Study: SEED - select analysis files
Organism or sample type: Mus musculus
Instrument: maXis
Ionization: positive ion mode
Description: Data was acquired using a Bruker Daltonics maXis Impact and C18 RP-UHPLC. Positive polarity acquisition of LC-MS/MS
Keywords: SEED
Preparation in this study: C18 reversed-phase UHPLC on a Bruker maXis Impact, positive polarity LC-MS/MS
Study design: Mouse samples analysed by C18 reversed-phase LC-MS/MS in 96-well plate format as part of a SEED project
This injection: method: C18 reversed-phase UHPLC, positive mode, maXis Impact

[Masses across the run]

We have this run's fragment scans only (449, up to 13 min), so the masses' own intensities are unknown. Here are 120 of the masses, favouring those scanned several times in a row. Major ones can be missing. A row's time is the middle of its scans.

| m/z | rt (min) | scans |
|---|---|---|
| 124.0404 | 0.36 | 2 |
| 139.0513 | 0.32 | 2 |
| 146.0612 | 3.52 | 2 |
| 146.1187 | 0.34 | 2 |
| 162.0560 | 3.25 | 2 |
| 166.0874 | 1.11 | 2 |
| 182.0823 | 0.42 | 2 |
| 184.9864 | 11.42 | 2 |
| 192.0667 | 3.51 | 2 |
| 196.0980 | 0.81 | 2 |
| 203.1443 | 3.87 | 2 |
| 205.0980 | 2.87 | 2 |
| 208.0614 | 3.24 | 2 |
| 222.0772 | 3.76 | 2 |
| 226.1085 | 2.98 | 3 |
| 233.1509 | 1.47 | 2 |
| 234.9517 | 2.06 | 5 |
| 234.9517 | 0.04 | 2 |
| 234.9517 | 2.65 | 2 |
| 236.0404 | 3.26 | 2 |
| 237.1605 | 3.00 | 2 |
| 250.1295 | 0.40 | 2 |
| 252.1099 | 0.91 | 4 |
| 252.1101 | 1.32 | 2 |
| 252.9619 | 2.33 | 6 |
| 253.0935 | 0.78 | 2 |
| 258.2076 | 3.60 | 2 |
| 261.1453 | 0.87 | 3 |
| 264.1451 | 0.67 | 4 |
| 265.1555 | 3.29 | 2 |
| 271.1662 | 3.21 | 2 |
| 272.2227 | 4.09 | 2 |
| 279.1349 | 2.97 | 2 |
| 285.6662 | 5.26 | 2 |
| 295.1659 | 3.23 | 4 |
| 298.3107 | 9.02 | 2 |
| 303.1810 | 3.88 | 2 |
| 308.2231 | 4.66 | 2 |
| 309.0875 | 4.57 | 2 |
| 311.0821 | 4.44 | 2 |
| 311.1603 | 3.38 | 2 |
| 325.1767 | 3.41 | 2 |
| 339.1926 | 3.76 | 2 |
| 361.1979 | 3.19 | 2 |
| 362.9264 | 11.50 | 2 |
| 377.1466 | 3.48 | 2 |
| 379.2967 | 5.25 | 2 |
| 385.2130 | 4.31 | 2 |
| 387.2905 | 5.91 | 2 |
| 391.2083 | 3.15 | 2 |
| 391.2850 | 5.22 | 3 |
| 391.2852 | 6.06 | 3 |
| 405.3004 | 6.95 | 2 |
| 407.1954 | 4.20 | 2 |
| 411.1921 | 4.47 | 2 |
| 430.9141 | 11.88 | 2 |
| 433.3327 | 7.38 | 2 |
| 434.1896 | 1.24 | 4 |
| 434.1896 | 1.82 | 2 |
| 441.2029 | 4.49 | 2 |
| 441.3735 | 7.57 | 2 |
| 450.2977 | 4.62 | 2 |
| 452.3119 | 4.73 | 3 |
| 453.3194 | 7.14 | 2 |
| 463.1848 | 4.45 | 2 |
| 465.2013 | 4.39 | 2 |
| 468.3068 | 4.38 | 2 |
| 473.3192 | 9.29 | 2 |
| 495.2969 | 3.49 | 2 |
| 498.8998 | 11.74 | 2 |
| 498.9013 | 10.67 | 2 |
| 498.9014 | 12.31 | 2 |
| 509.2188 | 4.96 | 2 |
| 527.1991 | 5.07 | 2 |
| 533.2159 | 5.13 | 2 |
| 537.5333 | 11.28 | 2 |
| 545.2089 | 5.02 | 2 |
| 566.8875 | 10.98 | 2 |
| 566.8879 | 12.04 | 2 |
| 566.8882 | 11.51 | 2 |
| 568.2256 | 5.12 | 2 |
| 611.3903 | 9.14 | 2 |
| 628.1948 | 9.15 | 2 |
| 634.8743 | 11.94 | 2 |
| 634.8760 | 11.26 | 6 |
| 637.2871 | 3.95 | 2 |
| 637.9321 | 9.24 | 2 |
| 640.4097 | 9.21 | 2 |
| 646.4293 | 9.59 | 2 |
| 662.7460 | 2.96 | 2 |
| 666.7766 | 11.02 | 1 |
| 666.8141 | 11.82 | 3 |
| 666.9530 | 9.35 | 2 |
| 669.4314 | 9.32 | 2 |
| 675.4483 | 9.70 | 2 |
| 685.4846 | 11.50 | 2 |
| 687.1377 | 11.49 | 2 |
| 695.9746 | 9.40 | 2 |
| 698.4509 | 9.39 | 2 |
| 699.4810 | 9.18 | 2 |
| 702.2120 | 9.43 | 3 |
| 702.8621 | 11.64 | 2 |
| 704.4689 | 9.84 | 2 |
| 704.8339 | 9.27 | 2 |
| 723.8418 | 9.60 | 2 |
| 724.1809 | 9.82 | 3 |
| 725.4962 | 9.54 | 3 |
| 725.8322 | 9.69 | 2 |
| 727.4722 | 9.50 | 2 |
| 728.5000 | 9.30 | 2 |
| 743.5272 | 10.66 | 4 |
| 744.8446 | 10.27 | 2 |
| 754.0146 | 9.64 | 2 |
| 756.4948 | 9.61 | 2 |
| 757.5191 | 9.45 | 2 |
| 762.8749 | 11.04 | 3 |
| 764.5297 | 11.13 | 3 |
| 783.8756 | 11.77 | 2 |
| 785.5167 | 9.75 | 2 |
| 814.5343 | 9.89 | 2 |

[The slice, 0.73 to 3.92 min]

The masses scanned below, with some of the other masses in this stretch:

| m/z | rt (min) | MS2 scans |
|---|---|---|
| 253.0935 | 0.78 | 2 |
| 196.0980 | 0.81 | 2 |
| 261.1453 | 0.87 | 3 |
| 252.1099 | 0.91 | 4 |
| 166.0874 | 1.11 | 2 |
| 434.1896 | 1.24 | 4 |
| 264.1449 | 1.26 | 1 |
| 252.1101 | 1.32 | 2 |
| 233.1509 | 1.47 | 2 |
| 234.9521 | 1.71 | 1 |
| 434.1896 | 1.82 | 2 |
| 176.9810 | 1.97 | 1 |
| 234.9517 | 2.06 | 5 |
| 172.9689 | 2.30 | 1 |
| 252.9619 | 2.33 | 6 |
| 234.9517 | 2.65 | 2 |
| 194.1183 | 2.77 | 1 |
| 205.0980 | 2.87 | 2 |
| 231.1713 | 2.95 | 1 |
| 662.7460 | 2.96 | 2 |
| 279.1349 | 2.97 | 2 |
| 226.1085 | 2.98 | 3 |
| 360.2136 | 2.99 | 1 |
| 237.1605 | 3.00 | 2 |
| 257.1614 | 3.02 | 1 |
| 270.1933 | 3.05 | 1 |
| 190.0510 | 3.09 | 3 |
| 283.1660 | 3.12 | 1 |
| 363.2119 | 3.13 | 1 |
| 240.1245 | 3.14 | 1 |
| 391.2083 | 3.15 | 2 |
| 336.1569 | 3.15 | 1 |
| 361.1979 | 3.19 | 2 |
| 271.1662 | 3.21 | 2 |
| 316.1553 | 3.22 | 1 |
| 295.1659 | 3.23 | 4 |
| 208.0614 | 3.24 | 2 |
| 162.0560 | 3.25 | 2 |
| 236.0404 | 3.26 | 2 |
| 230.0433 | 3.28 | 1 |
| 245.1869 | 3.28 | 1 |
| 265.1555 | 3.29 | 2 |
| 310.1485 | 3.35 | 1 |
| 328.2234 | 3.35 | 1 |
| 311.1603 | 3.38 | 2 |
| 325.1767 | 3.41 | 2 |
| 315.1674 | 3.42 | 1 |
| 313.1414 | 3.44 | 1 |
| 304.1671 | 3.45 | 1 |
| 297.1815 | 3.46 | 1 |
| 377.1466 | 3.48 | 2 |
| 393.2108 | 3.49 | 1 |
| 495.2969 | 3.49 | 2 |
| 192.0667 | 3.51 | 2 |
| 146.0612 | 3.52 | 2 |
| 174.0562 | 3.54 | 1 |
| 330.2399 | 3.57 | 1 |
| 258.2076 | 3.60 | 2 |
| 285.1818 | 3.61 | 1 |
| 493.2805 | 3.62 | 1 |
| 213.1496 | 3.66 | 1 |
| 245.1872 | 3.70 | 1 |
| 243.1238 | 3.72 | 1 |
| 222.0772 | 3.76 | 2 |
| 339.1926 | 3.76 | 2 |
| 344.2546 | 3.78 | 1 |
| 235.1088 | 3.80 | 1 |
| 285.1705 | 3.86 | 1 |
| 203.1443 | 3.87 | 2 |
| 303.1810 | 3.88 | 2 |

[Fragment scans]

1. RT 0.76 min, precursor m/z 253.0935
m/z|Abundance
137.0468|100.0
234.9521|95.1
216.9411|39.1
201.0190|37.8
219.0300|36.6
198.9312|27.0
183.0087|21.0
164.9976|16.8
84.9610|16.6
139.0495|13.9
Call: The ion is C10H13N4O4+. A better scan would help confirm this. Some main peaks are unassigned, so the spectrum may be mixed.

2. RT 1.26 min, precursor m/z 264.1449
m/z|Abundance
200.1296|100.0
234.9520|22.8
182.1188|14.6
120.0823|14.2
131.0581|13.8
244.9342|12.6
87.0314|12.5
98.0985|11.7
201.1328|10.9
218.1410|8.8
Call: C11H22NO6+; most likely C11H21NO6 as [M+H]+. No structure assigned.
Peak formulas, by exact mass:
  98.0985: C6H12N+
  120.0823: C8H10N+
  182.1188: C10H16NO2+
  200.1296: C10H18NO3+ loss of CH2O2 + H2O
  218.1410: C10H20NO4+ loss of CH2O2

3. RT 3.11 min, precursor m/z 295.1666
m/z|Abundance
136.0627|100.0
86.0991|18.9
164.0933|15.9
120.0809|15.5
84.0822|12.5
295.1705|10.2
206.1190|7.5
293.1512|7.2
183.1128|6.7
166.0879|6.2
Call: C15H23N2O4+; most likely C15H22N2O4 as [M+H]+. No structure assigned. Likely class: Carboxylic acids and derivatives. A better scan would help confirm this.
Possible structures for C15H22N2O4 [M+H]+ (probability):
  H-Tyr-Ile-OH, CCC(C)C(NC(=O)C(N)Cc1ccc(O)cc1)C(=O)O, p=24%
  H-Tyr-Leu-OH, CC(C)CC(NC(=O)C(N)Cc1ccc(O)cc1)C(=O)O, p=7%
  H-Leu-Tyr-OH, CC(C)CC(N)C(=O)NC(Cc1ccc(O)cc1)C(=O)O, p=3%
  none of these, p=66%
Peak formulas, by exact mass:
  84.0822: C5H10N+
  120.0809: C8H10N+
  136.0627: C4H10NO4+
  164.0933: C6H14NO4+
  166.0879: C9H12NO2+
  183.1128: C9H15N2O2+
  206.1190: C12H16NO2+ loss of C3H7NO2
  295.1705: precursor

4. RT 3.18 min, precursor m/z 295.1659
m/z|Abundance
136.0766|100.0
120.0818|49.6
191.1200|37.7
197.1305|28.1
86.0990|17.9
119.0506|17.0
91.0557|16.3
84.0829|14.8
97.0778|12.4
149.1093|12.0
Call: C15H23N2O4+; most likely C15H22N2O4 as [M+H]+. No structure assigned. Likely class: Carboxylic acids and derivatives.
Possible structures for C15H22N2O4 [M+H]+ (probability):
  H-Tyr-Ile-OH, CCC(C)C(NC(=O)C(N)Cc1ccc(O)cc1)C(=O)O, p=26%
  H-Tyr-Leu-OH, CC(C)CC(NC(=O)C(N)Cc1ccc(O)cc1)C(=O)O, p=7%
  H-Leu-Tyr-OH, CC(C)CC(N)C(=O)NC(Cc1ccc(O)cc1)C(=O)O, p=4%
  none of these, p=63%
Peak formulas, by exact mass:
  84.0829: C5H10N+
  91.0557: C7H7+
  97.0778: C5H9N2+
  119.0506: C8H7O+
  120.0818: C8H10N+
  136.0766: C8H10NO+
  149.1093: C9H13N2+
  191.1200: C11H15N2O+
  197.1305: C10H17N2O2+ loss of C5H6O2

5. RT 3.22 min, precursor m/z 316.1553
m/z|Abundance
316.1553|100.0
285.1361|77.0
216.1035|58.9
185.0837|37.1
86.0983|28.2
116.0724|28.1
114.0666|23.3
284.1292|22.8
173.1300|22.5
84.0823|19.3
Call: Losses from the precursor: CH4O to 284.1292. Small ions: 116.0724 C5H10NO2+, 86.0983 C5H12N+, 84.0823 C5H10N+.

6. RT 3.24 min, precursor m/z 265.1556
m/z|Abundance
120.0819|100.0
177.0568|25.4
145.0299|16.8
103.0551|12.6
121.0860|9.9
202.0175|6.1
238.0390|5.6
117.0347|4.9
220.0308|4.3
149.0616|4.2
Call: Likely Phenylalanylvaline, CC(C)C(NC(=O)C(N)Cc1ccccc1)C(=O)O or a close isomer (C14H20N2O3, [M+H]+). Likely class: Carboxylic acids and derivatives.
Possible structures for C14H20N2O3 [M+H]+ (probability):
  Phenylalanylvaline, CC(C)C(NC(=O)C(N)Cc1ccccc1)C(=O)O, p=48%
  none of these, p=52%
Peak formulas, by exact mass:
  103.0551: C8H7+
  117.0347: C8H5O+
  120.0819: C8H10N+
  145.0299: C9H5O2+
  149.0616: C9H9O2+
  177.0568: C10H9O3+ loss of C4H12N2

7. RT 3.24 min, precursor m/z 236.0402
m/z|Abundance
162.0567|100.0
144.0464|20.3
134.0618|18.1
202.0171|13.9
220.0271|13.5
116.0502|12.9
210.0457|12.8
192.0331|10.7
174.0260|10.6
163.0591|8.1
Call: Formula candidates: C11H10NO3S+ 0.22.

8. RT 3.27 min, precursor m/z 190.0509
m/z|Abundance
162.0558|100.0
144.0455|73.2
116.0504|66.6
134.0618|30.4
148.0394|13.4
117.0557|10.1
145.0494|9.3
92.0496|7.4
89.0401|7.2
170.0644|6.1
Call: [M+H]+ of C10H7NO3; best candidate, uncertain: Kynurenic acid, O=C(O)c1cc(=O)c2ccccc2[nH]1. Likely class: Quinolines and derivatives.
Possible structures for C10H7NO3 [M+H]+ (probability):
  Kynurenic acid, O=C(O)c1cc(=O)c2ccccc2[nH]1, p=67%
  8-hydroxy-2-quinolinecarboxylic acid, O=C(O)c1ccc2cccc(O)c2n1, p=5%
  none of these, p=28%
Peak formulas, by exact mass:
  89.0401: C7H5+
  92.0496: C6H6N+ loss of C4H2O3
  116.0504: C8H6N+ loss of C2H2O3
  134.0618: C8H8NO+ loss of C2O2
  144.0455: C9H6NO+ loss of CH2O2
  148.0394: C8H6NO2+ loss of C2H2O
  162.0558: C9H8NO2+ loss of CO

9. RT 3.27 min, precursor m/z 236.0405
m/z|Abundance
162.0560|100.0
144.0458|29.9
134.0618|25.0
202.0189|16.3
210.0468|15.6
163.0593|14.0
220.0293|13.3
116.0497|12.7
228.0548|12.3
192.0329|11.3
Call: Formula candidates: C8H11FNO4S+ 0.20.

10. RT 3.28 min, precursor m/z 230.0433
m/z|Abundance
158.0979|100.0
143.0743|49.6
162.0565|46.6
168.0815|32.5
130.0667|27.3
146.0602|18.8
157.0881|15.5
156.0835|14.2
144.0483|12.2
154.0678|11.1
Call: Tentative composition C10H9NNaO4+. Some main peaks are unassigned, so the spectrum may be mixed.

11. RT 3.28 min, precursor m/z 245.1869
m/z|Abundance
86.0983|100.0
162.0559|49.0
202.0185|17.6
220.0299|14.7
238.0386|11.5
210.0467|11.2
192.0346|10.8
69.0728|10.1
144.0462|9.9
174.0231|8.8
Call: [M+H]+ of C12H24N2O3; a weak lead is H-Leu-Ile-OH, CCC(C)C(NC(=O)C(N)CC(C)C)C(=O)O or something close to it. Some main peaks are unassigned, so the spectrum may be mixed.

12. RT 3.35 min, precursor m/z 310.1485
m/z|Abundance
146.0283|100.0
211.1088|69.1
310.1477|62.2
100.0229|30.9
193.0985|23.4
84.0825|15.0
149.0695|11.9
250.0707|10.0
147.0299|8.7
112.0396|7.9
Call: Small ions: 84.0825 C5H10N+.

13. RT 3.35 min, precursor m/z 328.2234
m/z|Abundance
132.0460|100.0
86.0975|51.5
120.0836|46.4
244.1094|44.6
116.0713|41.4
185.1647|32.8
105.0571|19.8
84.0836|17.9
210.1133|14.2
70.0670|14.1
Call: [M+H]+ of C16H29N3O4; a weak lead is Leu-Val-Pro, CC(C)CC(N)C(=O)NC(C(=O)N1CCCC1C(=O)O)C(C)C or something close to it.
Peak formulas, by exact mass:
  70.0670: C4H8N+
  86.0975: C5H12N+
  105.0571: C4H9O3+
  116.0713: C5H10NO2+
  132.0460: C8H6NO+
  185.1647: C10H21N2O+
  210.1133: C11H16NO3+

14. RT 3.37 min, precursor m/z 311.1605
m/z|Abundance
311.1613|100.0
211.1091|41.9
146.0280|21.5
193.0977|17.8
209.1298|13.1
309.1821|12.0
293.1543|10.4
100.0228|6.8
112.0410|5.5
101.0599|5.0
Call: C15H23N2O5+; most likely C15H22N2O5 as [M+H]+. No structure assigned. Likely class: Carboxylic acids and derivatives. A better scan would help confirm this.
Peak formulas, by exact mass:
  101.0599: C5H9O2+
  112.0410: C5H6NO2+
  193.0977: C10H13N2O2+
  209.1298: C11H17N2O2+
  211.1091: C10H15N2O3+
  293.1543: C15H21N2O4+ loss of H2O
  311.1613: precursor

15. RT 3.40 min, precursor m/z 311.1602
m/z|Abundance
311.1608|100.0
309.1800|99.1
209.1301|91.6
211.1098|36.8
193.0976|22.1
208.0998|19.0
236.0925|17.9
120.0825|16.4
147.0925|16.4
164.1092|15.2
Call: C15H23N2O5+; most likely C15H22N2O5 as [M+H]+. No structure assigned. A better scan would help confirm this.
Peak formulas, by exact mass:
  120.0825: C8H10N+
  147.0925: C9H11N2+
  164.1092: C10H14NO+
  193.0976: C10H13N2O2+
  208.0998: C11H14NO3+
  209.1301: C11H17N2O2+
  211.1098: C10H15N2O3+
  236.0925: C12H14NO4+ loss of C3H9NO
  311.1608: precursor

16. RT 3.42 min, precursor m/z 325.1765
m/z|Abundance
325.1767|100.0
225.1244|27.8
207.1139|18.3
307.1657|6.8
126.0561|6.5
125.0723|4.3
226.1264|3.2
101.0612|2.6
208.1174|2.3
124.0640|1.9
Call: Formula candidates: C16H25N2O5+ 0.66. Top candidate: [M+H]+ of C16H24N2O5. Under C16H25N2O5+: fragments: 307.1657 C16H23N2O4+, 225.1244 C11H17N2O3+, 207.1139 C11H15N2O2+, 126.0561 C6H8NO2+, 125.0723 C6H9N2O+, 101.0612 C5H9O2+. Losses from the precursor: H2O to 307.1657.

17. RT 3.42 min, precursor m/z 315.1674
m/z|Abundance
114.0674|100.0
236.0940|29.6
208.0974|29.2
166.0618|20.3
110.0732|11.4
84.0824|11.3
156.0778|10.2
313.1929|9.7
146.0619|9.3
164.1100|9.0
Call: Formula candidates: C13H23N4O5+ 0.33. Small ions: 84.0824 C5H10N+.

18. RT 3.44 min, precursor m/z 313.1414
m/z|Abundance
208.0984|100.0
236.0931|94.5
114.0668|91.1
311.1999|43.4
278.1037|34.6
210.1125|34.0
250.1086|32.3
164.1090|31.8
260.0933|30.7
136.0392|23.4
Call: Tentative composition C14H21N2O6+. The call may need more than this one scan.
Peak formulas, by exact mass:
  136.0392: C7H6NO2+
  164.1090: C10H14NO+
  208.0984: C11H14NO3+
  210.1125: C11H16NO3+
  236.0931: C12H14NO4+ loss of C2H7NO2
  250.1086: C13H16NO4+ loss of CH5NO2
  260.0933: C14H14NO4+ loss of 2 H2O + NH3
  278.1037: C14H16NO5+ loss of H2O + NH3

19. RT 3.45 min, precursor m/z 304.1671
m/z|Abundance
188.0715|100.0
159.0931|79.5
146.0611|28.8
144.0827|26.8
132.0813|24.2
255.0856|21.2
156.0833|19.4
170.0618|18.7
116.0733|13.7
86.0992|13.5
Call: [M+H]+ of C16H21N3O3; a weak lead is Val-trp, CC(C)C(N)C(=O)NC(Cc1c[nH]c2ccccc12)C(=O)O or something close to it. Likely class: Carboxylic acids and derivatives.
Possible structures (probability):
  Val-trp, CC(C)C(N)C(=O)NC(Cc1c[nH]c2ccccc12)C(=O)O as [M+H]+, p=45%
  2-(2-aminopentanoylamino)-3-(1H-indol-3-yl)propanoic acid, CCCC(N)C(=O)NC(Cc1c[nH]c2ccccc12)C(=O)O as [M+H]+, p=8%
  3-(1H-indol-3-yl)-2-(pent-4-enoylamino)propanoic acid, C=CCCC(=O)NC(Cc1c[nH]c2ccccc12)C(=O)O as [M+NH4]+, p=6%
  tryptophylvaline, CC(C)C(NC(=O)C(N)Cc1c[nH]c2ccccc12)C(=O)O as [M+H]+, p=6%
  none of these, p=35%
Peak formulas, by exact mass:
  132.0813: C9H10N+
  144.0827: C10H10N+
  146.0611: C9H8NO+
  156.0833: C11H10N+
  159.0931: C10H11N2+
  170.0618: C11H8NO+
  188.0715: C11H10NO2+

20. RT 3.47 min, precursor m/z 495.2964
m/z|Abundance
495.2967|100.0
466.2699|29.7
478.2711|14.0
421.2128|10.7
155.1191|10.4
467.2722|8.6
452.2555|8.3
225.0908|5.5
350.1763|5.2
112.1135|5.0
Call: C28H39N4O4+; most likely C28H38N4O4 as [M+H]+. No structure assigned. Likely class: Macrolactams.
Possible structures for C28H38N4O4 [M+H]+ (probability):
  O=C1CC2NCCCNCCCCN(CCCN1)C(=O)CCc1ccc(O)c(c1)Oc1ccc2cc1 (in silico), p=17%
  none of these, p=83%
Peak formulas, by exact mass:
  112.1135: C7H14N+
  155.1191: C8H15N2O+
  350.1763: C22H24NO3+
  421.2128: C25H29N2O4+ loss of C3H10N2
  452.2555: C26H34N3O4+ loss of C2H5N
  466.2699: C27H36N3O4+ loss of CH3N
  478.2711: C28H36N3O4+ loss of NH3
  495.2967: precursor

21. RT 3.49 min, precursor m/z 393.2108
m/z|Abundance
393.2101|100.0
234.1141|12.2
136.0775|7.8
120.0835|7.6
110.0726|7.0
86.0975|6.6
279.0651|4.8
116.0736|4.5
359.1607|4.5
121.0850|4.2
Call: Small ions: 86.0975 C5H12N+.

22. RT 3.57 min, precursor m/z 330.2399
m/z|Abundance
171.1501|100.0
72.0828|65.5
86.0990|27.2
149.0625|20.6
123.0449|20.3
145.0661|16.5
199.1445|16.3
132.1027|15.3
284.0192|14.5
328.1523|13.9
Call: C16H32N3O4+; most likely C16H31N3O4 as [M+H]+. No structure assigned. A better scan would help confirm this.
Peak formulas, by exact mass:
  72.0828: C4H10N+
  123.0449: C7H7O2+
  132.1027: C6H14NO2+
  145.0661: C10H9O+
  149.0625: C9H9O2+
  171.1501: C9H19N2O+
  199.1445: C10H19N2O2+

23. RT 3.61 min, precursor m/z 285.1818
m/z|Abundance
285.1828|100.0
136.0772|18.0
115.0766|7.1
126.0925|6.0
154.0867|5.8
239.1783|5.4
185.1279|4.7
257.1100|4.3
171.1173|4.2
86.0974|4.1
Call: C14H25N2O4+; most likely C14H24N2O4 as [M+H]+. No structure assigned.
Peak formulas, by exact mass:
  86.0974: C5H12N+
  115.0766: C6H11O2+
  126.0925: C7H12NO+
  136.0772: C8H10NO+
  154.0867: C8H12NO2+
  171.1173: C13H15+
  239.1783: C13H23N2O2+ loss of CH2O2
  285.1828: precursor

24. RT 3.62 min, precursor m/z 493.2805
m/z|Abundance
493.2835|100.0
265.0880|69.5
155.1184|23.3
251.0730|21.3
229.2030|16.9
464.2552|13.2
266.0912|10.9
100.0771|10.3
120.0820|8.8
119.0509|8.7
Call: C28H37N4O4+; most likely C28H36N4O4 as [M+H]+. No structure assigned.
Possible structures for C28H36N4O4 [M+H]+ (probability):
  O=C1C2c3cc(ccc3OC2c2ccc(O)cc2)C2CC(O)=NCCCN1CCCCNCCCN2, p=27%
  O=C1CC2NCCCNCCCCN(CCCN1)C(=O)C=Cc1ccc(O)c(c1)Oc1ccc2cc1, p=15%
  O=C1CC2NCCCNCCCCN(CCCN1)C(=O)C1c3c(cccc32)OC1c1ccc(O)cc1, p=14%
  none of these, p=44%
Peak formulas, by exact mass:
  100.0771: C5H10NO+
  119.0509: C8H7O+
  120.0820: C8H10N+
  155.1184: C8H15N2O+
  229.2030: C11H25N4O+
  251.0730: C16H11O3+
  265.0880: C17H13O3+
  464.2552: C27H34N3O4+ loss of CH3N
  493.2835: precursor

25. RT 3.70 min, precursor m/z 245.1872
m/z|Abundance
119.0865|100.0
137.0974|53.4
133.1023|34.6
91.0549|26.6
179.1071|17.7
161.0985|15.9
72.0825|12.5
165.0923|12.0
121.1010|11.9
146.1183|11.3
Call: Formula candidates: C12H25N2O3+ 0.42. Small ions: 72.0825 C4H10N+.

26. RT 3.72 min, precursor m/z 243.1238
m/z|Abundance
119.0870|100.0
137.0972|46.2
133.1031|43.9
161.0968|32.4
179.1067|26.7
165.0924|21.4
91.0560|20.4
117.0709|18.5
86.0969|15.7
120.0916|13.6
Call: Formula candidates: C13H15N4O+ 0.28. Losses from the precursor: CH2O2 + H2O to 179.1067. Small ions: 119.0870 C9H11+, 86.0969 C5H12N+.

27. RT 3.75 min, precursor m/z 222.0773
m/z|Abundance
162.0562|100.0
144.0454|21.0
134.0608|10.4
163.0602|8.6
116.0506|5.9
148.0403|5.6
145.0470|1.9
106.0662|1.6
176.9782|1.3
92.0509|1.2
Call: C11H12NO4+; most likely C11H11NO4 as [M+H]+. No structure assigned. A better scan would help confirm this.
Possible structures for C11H11NO4 [M+H]+ (probability):
  Methyl 5-hydroxyoxindole-3-acetate, COC(=O)CC1C(=O)Nc2ccc(O)cc21, p=10%
  3,5-dihydroxy-3-(2-oxopropyl)-1H-indol-2-one, CC(=O)CC1(O)C(=O)Nc2ccc(O)cc21, p=4%
  none of these, p=86%
Peak formulas, by exact mass:
  116.0506: C8H6N+
  134.0608: C8H8NO+ loss of C3H4O3
  144.0454: C9H6NO+ loss of C2H6O3
  148.0403: C8H6NO2+ loss of C3H6O2
  162.0562: C9H8NO2+ loss of C2H4O2

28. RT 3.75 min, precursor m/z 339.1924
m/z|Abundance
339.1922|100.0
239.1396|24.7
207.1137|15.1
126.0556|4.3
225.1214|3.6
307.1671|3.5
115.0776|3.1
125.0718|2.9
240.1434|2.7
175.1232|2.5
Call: Tentative composition C17H27N2O5+.
Peak formulas, by exact mass:
  115.0776: C6H11O2+
  125.0718: C6H9N2O+
  126.0556: C6H8NO2+
  175.1232: C11H15N2+
  207.1137: C11H15N2O2+
  239.1396: C12H19N2O3+
  307.1671: C16H23N2O4+ loss of CH4O
  339.1922: precursor

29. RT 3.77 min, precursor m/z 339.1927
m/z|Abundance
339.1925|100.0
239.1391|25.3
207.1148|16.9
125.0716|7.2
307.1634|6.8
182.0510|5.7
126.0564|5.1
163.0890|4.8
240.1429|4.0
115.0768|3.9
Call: Tentative composition C17H27N2O5+.
Peak formulas, by exact mass:
  115.0768: C6H11O2+
  125.0716: C6H9N2O+
  126.0564: C6H8NO2+
  163.0890: C9H11N2O+
  207.1148: C11H15N2O2+
  239.1391: C12H19N2O3+

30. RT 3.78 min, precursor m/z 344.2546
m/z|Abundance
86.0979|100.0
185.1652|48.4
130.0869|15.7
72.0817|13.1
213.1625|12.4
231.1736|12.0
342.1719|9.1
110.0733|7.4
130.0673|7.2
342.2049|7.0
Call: C17H34N3O4+; most likely C17H33N3O4 as [M+H]+. No structure assigned. Likely class: Polypeptides.
Possible structures for C17H33N3O4 [M+H]+ (probability):
  Val-Ile-Ile, CCC(C)C(NC(=O)C(NC(=O)C(N)C(C)C)C(C)CC)C(=O)O, p=6%
  Val-Ile-Leu, CCC(C)C(NC(=O)C(N)C(C)C)C(=O)NC(CC(C)C)C(=O)O, p=4%
  Val-Leu-Ile, CCC(C)C(NC(=O)C(CC(C)C)NC(=O)C(N)C(C)C)C(=O)O, p=3%
  none of these, p=87%
Peak formulas, by exact mass:
  72.0817: C4H10N+
  86.0979: C5H12N+
  130.0673: C9H8N+
  130.0869: C6H12NO2+
  185.1652: C10H21N2O+
  213.1625: C11H21N2O2+
  231.1736: C11H23N2O3+

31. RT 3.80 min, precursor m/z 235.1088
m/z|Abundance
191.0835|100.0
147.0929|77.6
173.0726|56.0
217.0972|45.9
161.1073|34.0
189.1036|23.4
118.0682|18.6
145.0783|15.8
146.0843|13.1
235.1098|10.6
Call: [M+H]+ of C12H14N2O3; best candidate, uncertain: 4-(2-hydroxyethyl)-6,7-dimethyl-1H-quinoxaline-2,3-dione, Cc1cc2[nH]c(=O)c(=O)n(CCO)c2cc1C.
Possible structures for C12H14N2O3 [M+H]+ (probability):
  4-(2-hydroxyethyl)-6,7-dimethyl-1H-quinoxaline-2,3-dione, Cc1cc2[nH]c(=O)c(=O)n(CCO)c2cc1C, p=58%
  none of these, p=42%
Peak formulas, by exact mass:
  145.0783: C9H9N2+ loss of C3H6O3
  147.0929: C9H11N2+ loss of C3H4O3
  161.1073: C10H13N2+ loss of C2H2O3
  173.0726: C10H9N2O+ loss of C2H6O2
  189.1036: C11H13N2O+ loss of CH2O2
  191.0835: C10H11N2O2+ loss of C2H4O
  217.0972: C12H13N2O2+ loss of H2O
  235.1098: precursor

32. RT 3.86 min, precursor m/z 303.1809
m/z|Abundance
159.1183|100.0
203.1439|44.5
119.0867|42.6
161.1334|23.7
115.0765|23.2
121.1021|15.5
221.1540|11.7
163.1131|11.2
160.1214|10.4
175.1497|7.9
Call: C15H27O6+; most likely C15H26O6 as [M+H]+. No structure assigned.
Peak formulas, by exact mass:
  115.0765: C6H11O2+
  119.0867: C9H11+
  121.1021: C9H13+
  159.1183: C12H15+
  161.1334: C12H17+
  163.1131: C11H15O+
  175.1497: C13H19+
  203.1439: C14H19O+
  221.1540: C14H21O2+

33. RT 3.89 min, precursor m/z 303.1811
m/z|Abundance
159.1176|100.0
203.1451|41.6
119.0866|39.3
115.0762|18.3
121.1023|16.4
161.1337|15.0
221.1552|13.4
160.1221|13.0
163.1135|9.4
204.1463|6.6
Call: C15H27O6+; most likely C15H26O6 as [M+H]+. No structure assigned.
Peak formulas, by exact mass:
  115.0762: C6H11O2+
  119.0866: C9H11+
  121.1023: C9H13+
  159.1176: C12H15+
  161.1337: C12H17+
  163.1135: C11H15O+
  203.1451: C14H19O+
  221.1552: C14H21O2+

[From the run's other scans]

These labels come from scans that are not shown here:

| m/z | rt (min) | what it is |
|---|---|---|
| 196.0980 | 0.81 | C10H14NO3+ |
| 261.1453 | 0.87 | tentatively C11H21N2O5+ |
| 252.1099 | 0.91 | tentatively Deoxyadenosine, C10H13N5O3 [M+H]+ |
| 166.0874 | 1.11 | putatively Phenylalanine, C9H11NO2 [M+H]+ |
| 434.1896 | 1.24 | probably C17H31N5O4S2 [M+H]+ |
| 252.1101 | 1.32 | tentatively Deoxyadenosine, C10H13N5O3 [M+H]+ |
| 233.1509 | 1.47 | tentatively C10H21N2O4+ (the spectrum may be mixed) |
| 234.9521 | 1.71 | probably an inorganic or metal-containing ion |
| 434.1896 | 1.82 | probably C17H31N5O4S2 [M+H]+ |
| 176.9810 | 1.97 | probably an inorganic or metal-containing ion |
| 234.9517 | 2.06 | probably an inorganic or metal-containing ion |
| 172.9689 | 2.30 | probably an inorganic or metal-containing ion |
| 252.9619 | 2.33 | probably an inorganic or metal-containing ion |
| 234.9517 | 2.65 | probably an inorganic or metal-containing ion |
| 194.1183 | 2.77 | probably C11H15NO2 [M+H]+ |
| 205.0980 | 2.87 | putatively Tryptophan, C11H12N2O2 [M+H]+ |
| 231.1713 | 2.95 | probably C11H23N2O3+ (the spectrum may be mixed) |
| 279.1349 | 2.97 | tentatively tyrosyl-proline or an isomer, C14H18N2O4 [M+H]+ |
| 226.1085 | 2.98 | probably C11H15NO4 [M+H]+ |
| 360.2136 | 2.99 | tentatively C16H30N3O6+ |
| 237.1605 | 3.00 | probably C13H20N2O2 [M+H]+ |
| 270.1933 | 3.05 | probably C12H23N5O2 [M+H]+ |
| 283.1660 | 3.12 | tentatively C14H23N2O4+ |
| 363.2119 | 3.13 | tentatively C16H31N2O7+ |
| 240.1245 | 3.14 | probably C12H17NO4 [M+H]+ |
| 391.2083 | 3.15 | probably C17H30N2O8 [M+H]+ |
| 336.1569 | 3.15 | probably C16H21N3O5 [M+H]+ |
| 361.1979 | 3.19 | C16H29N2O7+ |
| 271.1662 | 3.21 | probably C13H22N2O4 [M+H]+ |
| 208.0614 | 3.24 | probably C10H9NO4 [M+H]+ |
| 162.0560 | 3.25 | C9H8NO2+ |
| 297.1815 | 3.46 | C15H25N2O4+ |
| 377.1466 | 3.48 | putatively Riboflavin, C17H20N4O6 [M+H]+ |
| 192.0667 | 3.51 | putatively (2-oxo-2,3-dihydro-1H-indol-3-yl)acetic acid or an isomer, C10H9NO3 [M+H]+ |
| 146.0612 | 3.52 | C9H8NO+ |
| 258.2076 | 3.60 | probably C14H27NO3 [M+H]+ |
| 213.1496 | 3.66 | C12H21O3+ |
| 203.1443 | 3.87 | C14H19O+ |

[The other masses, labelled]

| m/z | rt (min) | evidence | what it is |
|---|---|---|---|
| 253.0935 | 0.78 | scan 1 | probably C10H13N4O4+ (the spectrum may be mixed) |
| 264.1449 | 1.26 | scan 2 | probably C11H21NO6 [M+H]+ |
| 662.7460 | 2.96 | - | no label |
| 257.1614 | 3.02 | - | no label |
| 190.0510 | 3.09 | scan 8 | tentatively Kynurenic acid, C10H7NO3 [M+H]+ |
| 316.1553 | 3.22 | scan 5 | no label |
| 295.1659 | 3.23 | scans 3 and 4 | probably C15H22N2O4 [M+H]+ |
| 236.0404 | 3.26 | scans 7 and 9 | no label |
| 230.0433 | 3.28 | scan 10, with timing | probably [M+Na]+ of the molecule that gives 208.0614 (C10H9NO4) |
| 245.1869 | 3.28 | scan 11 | tentatively H-Leu-Ile-OH or an isomer, C12H24N2O3 [M+H]+ (the spectrum may be mixed) |
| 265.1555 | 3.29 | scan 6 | likely Phenylalanylvaline or an isomer, C14H20N2O3 [M+H]+ |
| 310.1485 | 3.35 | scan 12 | no label |
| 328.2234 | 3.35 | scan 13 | tentatively Leu-Val-Pro or an isomer, C16H29N3O4 [M+H]+ |
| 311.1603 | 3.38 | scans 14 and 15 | probably C15H22N2O5 [M+H]+ |
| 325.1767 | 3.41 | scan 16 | no label |
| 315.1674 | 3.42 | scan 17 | no label |
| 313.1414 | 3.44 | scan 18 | tentatively C14H21N2O6+ |
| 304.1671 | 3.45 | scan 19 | tentatively Val-trp or an isomer, C16H21N3O3 [M+H]+ |
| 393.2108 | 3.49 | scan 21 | no label |
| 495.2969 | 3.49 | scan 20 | probably C28H38N4O4 [M+H]+ |
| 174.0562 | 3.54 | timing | probably [M+H-H2O]+ of the molecule that gives 192.0667 (putatively (2-oxo-2,3-dihydro-1H-indol-3-yl)acetic acid or an isomer) |
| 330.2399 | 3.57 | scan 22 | probably C16H31N3O4 [M+H]+ |
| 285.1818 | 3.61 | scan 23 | probably C14H24N2O4 [M+H]+ |
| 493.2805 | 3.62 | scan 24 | probably C28H36N4O4 [M+H]+ |
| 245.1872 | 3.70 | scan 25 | no label |
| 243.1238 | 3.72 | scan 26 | no label |
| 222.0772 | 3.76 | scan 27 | probably C11H11NO4 [M+H]+ |
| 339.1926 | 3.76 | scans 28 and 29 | tentatively C17H27N2O5+ |
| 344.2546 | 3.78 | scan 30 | probably C17H33N3O4 [M+H]+ |
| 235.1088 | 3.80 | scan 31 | tentatively 4-(2-hydroxyethyl)-6,7-dimethyl-1H-quinoxaline-2,3-dione, C12H14N2O3 [M+H]+ |
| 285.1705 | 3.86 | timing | probably [M+H-H2O]+ of the molecule that gives 303.1810 (C15H26O6) |
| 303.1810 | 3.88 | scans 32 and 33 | probably C15H26O6 [M+H]+ |

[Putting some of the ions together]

- At 3.24 min, 2 masses probably come from one molecule, C10H9NO4: 208.0614 [M+H]+ and 230.0433 [M+Na]+.
- At 3.51 min, 2 masses probably come from one molecule, putatively (2-oxo-2,3-dihydro-1H-indol-3-yl)acetic acid or an isomer (C10H9NO3): 192.0667 [M+H]+ and 174.0562 [M+H-H2O]+.
- At 3.88 min, 2 masses probably come from one molecule, C15H26O6: 303.1810 [M+H]+ and 285.1705 [M+H-H2O]+.